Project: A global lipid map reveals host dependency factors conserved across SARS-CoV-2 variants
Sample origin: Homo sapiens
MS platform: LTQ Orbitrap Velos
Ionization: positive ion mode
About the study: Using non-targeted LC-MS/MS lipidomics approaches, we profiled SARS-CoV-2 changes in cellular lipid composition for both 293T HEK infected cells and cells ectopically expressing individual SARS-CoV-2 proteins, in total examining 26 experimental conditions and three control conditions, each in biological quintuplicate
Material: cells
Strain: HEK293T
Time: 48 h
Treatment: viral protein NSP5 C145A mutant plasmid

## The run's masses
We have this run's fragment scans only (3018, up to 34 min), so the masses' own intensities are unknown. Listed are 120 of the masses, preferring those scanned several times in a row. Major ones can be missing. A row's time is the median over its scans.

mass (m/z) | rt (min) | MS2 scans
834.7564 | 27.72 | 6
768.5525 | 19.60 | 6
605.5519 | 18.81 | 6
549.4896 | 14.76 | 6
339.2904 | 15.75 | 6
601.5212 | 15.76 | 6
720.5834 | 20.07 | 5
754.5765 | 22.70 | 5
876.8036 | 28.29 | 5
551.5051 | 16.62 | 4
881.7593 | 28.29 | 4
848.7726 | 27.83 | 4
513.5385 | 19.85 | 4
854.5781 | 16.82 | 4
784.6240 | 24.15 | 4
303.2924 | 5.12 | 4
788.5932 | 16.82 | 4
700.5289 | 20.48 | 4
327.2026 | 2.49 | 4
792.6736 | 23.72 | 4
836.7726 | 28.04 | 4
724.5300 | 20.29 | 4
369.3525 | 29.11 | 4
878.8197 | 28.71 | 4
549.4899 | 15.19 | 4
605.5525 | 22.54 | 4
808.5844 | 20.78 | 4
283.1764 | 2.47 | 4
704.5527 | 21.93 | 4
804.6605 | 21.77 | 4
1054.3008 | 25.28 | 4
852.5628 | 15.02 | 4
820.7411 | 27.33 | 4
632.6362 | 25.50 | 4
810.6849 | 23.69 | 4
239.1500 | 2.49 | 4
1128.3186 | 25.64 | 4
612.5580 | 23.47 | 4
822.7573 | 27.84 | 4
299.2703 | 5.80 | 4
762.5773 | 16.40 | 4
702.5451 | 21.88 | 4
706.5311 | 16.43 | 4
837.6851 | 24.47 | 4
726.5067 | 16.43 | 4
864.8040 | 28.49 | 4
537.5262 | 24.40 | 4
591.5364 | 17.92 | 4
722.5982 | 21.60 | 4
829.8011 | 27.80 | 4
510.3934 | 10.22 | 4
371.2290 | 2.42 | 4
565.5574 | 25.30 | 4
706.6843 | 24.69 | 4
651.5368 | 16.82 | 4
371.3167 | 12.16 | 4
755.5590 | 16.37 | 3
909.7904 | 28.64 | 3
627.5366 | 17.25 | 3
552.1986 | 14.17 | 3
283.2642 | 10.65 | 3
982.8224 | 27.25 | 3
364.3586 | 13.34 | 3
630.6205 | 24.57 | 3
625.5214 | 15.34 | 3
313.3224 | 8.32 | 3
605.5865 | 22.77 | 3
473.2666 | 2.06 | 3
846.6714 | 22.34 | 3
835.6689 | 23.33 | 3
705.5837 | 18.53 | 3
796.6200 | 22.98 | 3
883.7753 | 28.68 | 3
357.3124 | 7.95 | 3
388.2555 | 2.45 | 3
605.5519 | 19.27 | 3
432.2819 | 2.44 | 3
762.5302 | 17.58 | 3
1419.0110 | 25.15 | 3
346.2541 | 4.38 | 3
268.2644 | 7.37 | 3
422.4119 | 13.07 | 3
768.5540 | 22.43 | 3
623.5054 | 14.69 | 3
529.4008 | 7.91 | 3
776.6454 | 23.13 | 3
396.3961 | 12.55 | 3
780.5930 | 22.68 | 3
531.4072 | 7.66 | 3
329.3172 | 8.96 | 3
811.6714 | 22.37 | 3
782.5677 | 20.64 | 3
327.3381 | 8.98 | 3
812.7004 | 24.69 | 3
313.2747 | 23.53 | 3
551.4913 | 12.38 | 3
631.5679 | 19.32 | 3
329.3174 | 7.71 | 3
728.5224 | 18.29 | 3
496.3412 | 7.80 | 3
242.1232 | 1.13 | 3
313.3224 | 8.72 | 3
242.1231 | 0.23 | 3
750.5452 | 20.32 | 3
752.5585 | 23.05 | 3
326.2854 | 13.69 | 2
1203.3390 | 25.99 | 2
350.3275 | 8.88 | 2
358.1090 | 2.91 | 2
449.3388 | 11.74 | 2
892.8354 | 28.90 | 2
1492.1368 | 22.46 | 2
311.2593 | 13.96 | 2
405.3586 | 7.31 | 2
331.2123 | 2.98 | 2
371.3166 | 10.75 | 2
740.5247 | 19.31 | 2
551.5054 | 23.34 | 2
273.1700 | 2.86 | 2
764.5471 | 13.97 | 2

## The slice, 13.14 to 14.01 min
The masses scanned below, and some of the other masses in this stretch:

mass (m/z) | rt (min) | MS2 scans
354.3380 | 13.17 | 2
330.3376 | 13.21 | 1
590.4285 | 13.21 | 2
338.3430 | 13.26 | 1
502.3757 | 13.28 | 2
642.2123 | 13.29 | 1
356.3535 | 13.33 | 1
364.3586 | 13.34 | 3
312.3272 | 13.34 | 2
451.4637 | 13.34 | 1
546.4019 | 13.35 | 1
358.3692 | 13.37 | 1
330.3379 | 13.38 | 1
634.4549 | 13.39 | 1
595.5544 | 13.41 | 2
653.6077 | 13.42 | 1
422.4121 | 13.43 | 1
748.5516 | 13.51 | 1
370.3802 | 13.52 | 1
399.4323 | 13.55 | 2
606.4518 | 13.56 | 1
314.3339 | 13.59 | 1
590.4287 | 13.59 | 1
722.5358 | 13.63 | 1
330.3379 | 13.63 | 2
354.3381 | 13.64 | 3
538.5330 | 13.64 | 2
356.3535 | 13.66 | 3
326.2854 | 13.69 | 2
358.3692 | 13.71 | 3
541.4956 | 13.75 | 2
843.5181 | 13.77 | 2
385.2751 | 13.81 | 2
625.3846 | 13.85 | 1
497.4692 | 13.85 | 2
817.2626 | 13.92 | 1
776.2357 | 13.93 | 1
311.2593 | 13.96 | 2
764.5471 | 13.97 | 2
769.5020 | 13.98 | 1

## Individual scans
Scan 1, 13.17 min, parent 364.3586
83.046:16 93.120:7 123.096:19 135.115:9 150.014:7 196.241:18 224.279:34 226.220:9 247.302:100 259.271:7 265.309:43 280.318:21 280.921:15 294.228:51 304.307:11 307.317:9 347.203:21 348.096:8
Tentative composition C24H46NO+. A better scan would help confirm this. Some main peaks are unassigned, so the spectrum may be mixed.

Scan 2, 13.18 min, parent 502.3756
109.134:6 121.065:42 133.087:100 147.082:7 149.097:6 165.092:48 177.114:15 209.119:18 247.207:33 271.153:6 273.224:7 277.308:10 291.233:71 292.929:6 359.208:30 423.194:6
[M+NH4]+ of C27H48O7; a weak lead is CCCCCCCCCc1ccc(OCCOCCOCCOCCOCCOCCO)cc1 or something close to it.
Peak assignments:
  121.065: C8H9O+
  147.082: C10H11O+
  149.097: C10H13O+
  165.092: C10H13O2+
  247.207: C17H27O+
  359.208: C18H31O7+
Structure candidates for C27H48O7 [M+NH4]+, most likely first:
  CCCCCCCCCc1ccc(OCCOCCOCCOCCOCCOCCO)cc1: 0.37
  CCCCCCC(C)(C)c1ccc(OCCOCCOCCOCCOCCOCCO)cc1: 0.29
  CCC(C)CCC(CC)c1ccc(OCCOCCOCCOCCOCCOCCO)cc1: 0.04
  other: 0.30

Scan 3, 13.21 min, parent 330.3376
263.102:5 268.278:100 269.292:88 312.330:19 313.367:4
Ion formula C20H44NO2+; adduct and structure open.

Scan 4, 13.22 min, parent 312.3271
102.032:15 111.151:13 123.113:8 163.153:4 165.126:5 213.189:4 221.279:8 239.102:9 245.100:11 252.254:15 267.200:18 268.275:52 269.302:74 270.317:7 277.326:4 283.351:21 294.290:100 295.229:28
Tentative composition C20H42NO+. A better scan would help confirm this. Some main peaks are unassigned, so the spectrum may be mixed.

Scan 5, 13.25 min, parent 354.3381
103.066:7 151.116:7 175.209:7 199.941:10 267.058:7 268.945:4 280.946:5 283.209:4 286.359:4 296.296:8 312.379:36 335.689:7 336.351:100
Ion formula C22H44NO2+; adduct and structure open. A better scan would help confirm this. Some main peaks are unassigned, so the spectrum may be mixed.

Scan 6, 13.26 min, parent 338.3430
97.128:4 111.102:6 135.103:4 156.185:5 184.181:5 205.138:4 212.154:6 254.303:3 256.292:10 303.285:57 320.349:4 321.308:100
Ion formula C22H44NO+; adduct and structure open. A better scan would help confirm this. Some main peaks are unassigned, so the spectrum may be mixed.

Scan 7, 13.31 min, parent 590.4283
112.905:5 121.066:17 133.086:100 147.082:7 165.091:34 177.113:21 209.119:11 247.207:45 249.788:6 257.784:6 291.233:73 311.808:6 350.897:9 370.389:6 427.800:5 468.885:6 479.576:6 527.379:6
[M+NH4]+ of C31H56O9; a weak lead is CCCCCCCCCc1ccc(OCCOCCOCCOCCOCCOCCOCCOCCO)cc1 or something close to it.
Peak assignments:
  121.066: C8H9O+
  147.082: C10H11O+
  165.091: C10H13O2+
  247.207: C17H27O+
  291.233: C19H31O2+
Structure candidates for C31H56O9 [M+NH4]+, most likely first:
  CCCCCCCCCc1ccc(OCCOCCOCCOCCOCCOCCOCCOCCO)cc1: 0.34
  CCC(C)CCC(CC)c1ccc(OCCOCCOCCOCCOCCOCCOCCOCCO)cc1: 0.04
  CCCCCCC(C)(C)c1ccc(OCCOCCOCCOCCOCCOCCOCCOCCO)cc1: 0.04
  CCCCC(CCCC)c1ccc(OCCOCCOCCOCCOCCOCCOCCOCCO)cc1: 0.03
  other: 0.55

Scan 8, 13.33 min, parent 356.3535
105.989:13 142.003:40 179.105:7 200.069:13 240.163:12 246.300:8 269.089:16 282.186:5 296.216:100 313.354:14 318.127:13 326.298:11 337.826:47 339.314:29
Ion formula C22H46NO2+; adduct and structure open. Some main peaks are unassigned, so the spectrum may be mixed.

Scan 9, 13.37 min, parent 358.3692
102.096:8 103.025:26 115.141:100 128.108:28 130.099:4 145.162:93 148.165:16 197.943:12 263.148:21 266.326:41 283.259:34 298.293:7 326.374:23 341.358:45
Tentative composition C22H48NO2+.

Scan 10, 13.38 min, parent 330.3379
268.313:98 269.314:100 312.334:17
Tentative composition C20H44NO2+. Some main peaks are unassigned, so the spectrum may be mixed.

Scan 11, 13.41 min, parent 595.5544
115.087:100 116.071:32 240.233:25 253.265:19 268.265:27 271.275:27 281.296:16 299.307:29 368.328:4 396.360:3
Ranked ion formulas (unconfirmed): C35H71N4O3+ 0.34. Fragments with one fitting formula: 116.071 C5H10NO2+, 115.087 C5H11N2O+.

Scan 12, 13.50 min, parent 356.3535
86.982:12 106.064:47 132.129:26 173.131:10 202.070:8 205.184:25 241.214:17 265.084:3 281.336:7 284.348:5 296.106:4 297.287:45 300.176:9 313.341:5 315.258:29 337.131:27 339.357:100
Tentative composition C22H46NO2+. Some main peaks are unassigned, so the spectrum may be mixed.

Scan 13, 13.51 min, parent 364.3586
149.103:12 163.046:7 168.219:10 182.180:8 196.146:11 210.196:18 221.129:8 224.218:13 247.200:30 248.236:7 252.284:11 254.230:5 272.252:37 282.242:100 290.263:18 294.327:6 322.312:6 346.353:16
Tentative composition C24H46NO+. A better scan would help confirm this. Some main peaks are unassigned, so the spectrum may be mixed.

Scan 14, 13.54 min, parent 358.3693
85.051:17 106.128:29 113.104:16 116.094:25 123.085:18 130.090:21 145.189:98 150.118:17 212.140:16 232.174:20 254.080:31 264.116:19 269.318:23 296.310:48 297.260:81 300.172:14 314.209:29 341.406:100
Tentative composition C22H48NO2+.

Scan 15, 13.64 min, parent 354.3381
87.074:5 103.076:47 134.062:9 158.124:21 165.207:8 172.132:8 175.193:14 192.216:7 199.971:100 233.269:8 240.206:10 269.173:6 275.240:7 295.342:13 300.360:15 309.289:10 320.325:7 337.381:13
Tentative composition C22H44NO2+. A better scan would help confirm this. Some main peaks are unassigned, so the spectrum may be mixed.

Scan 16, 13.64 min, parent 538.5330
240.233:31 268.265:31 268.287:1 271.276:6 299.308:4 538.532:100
Ranked ion formulas (unconfirmed): C33H68N3O2+ 0.23.

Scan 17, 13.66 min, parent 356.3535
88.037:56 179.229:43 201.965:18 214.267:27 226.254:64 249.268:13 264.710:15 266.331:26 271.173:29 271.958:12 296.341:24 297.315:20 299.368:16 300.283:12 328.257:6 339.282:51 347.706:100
Ion C22H46NO2+, likely [M+H]+ of C22H45NO2; structure open. Some main peaks are unassigned, so the spectrum may be mixed.

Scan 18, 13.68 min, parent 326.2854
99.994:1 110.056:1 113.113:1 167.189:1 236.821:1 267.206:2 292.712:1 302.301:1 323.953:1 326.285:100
Tentative composition C23H36N+. A better scan would help confirm this.

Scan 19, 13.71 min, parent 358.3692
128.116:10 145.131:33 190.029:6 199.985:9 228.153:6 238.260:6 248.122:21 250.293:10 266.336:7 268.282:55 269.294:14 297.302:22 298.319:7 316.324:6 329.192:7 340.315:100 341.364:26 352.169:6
Tentative composition C22H48NO2+.

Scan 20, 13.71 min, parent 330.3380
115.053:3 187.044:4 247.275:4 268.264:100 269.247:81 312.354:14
Tentative composition C20H44NO2+. A better scan would help confirm this.
Peak assignments:
  268.264: C17H34NO+

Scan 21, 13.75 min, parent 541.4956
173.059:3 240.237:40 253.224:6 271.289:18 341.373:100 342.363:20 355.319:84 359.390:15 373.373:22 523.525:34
Ion formula C32H65N2O4+; adduct and structure open. A better scan would help confirm this.

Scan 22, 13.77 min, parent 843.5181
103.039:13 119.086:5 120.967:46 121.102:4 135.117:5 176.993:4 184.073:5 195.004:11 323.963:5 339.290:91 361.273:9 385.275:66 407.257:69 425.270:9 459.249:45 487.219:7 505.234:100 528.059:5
Tentative composition C46H77NaO10P+.
Peak assignments:
  103.039: C4H7O3+
  119.086: C9H11+
  135.117: C10H15+
  176.993: C3H7NaO5P+
  195.004: C3H9NaO6P+
  339.290: C21H39O3+
  361.273: C21H38NaO3+
  385.275: C25H37O3+
  425.270: C27H37O4+
  459.249: C21H41NaO7P+
  505.234: C25H39NaO7P+

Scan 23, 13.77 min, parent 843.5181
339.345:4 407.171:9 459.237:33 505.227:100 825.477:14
Tentative composition C46H77NaO10P+. A better scan would help confirm this. Some main peaks are unassigned, so the spectrum may be mixed.

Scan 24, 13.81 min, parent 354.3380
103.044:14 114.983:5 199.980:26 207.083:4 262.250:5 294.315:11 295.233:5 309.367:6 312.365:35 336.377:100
Tentative composition C22H44NO2+. A better scan would help confirm this. Some main peaks are unassigned, so the spectrum may be mixed.

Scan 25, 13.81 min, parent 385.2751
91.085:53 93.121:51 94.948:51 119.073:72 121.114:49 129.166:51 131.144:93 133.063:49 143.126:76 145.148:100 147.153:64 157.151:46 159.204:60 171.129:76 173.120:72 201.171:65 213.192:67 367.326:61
Ion formula C25H37O3+; adduct and structure open. A better scan would help confirm this. Some main peaks are unassigned, so the spectrum may be mixed.

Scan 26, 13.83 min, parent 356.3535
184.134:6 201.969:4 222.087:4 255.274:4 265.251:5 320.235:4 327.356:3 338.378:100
Tentative composition C22H46NO2+. Some main peaks are unassigned, so the spectrum may be mixed.

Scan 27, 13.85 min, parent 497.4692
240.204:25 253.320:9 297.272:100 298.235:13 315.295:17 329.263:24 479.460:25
Ion formula C30H61N2O3+; adduct and structure open. A better scan would help confirm this. Some main peaks are unassigned, so the spectrum may be mixed.

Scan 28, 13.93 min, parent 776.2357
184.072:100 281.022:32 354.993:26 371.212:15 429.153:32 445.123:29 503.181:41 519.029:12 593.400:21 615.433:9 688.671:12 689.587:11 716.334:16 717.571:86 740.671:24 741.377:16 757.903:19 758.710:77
Reads as siloxane background ion. A better scan would help confirm this.

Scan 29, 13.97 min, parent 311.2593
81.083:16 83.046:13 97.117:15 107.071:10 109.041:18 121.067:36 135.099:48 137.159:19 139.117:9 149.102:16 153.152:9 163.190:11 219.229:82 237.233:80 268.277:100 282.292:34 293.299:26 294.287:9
Ion formula C19H35O3+; adduct and structure open. A better scan would help confirm this. Some main peaks are unassigned, so the spectrum may be mixed.

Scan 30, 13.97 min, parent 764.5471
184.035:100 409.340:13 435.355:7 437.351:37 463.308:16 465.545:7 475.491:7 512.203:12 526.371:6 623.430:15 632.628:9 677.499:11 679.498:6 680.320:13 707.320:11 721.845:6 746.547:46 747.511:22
Tentative composition C40H79NO10P+. A better scan would help confirm this.

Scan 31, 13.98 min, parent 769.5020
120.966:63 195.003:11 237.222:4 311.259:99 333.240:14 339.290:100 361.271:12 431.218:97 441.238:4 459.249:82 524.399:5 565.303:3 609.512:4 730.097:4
Tentative composition C40H75NaO10P+.
Peak assignments:
  195.003: C3H9NaO6P+
  237.222: C16H29O+
  311.259: C19H35O3+
  333.240: C19H34NaO3+
  339.290: C21H39O3+
  431.218: C19H37NaO7P+
  459.249: C21H41NaO7P+

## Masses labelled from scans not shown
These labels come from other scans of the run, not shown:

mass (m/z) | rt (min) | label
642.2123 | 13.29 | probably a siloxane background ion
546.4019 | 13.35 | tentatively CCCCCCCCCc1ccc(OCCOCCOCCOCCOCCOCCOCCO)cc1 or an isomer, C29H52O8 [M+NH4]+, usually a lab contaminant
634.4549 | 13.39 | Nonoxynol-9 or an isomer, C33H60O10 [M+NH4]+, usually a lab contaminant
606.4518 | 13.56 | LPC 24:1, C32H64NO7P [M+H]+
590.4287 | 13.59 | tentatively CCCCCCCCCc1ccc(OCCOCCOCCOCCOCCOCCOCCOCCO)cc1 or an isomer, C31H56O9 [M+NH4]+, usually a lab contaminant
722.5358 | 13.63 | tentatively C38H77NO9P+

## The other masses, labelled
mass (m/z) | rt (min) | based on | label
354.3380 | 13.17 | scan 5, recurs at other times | probably C22H44NO2+ (the spectrum may be mixed) (perhaps background, or a peak's tail)
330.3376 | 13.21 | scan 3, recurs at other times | probably C20H44NO2+ (perhaps background, or a peak's tail)
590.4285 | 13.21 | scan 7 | tentatively CCCCCCCCCc1ccc(OCCOCCOCCOCCOCCOCCOCCOCCO)cc1 or an isomer, C31H56O9 [M+NH4]+, usually a lab contaminant
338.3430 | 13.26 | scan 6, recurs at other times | probably C22H44NO+ (the spectrum may be mixed) (perhaps background, or a peak's tail)
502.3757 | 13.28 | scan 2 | tentatively CCCCCCCCCc1ccc(OCCOCCOCCOCCOCCOCCO)cc1 or an isomer, C27H48O7 [M+NH4]+, usually a lab contaminant
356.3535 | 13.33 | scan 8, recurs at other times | probably C22H46NO2+ (the spectrum may be mixed) (perhaps background, or a peak's tail)
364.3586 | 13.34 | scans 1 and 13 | tentatively C24H46NO+ (the spectrum may be mixed)
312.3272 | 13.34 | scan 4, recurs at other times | tentatively C20H42NO+ (the spectrum may be mixed) (perhaps background, or a peak's tail)
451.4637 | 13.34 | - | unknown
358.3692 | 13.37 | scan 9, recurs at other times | tentatively C22H48NO2+ (perhaps background, or a peak's tail)
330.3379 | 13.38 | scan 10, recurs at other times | tentatively C20H44NO2+ (the spectrum may be mixed) (perhaps background, or a peak's tail)
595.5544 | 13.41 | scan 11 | unknown
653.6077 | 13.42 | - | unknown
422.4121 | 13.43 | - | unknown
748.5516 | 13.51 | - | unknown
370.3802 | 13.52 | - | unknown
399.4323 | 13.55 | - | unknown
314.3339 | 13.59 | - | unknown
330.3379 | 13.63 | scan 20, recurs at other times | tentatively C20H44NO2+ (perhaps background, or a peak's tail)
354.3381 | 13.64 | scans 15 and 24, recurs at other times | tentatively C22H44NO2+ (the spectrum may be mixed) (perhaps background, or a peak's tail)
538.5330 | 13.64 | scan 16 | unknown
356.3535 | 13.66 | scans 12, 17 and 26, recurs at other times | probably C22H45NO2 [M+H]+ (the spectrum may be mixed) (perhaps background, or a peak's tail)
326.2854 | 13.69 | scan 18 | tentatively C23H36N+
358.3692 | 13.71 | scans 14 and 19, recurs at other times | tentatively C22H48NO2+ (perhaps background, or a peak's tail)
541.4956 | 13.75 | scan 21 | probably C32H65N2O4+
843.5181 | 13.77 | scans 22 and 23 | tentatively C46H77NaO10P+
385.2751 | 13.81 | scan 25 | probably C25H37O3+ (the spectrum may be mixed)
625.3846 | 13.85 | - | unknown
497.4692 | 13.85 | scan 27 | probably C30H61N2O3+ (the spectrum may be mixed)
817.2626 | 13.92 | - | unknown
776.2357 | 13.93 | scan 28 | probably a siloxane background ion
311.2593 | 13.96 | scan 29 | probably C19H35O3+ (the spectrum may be mixed)
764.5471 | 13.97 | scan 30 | tentatively C40H79NO10P+
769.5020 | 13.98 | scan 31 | tentatively C40H75NaO10P+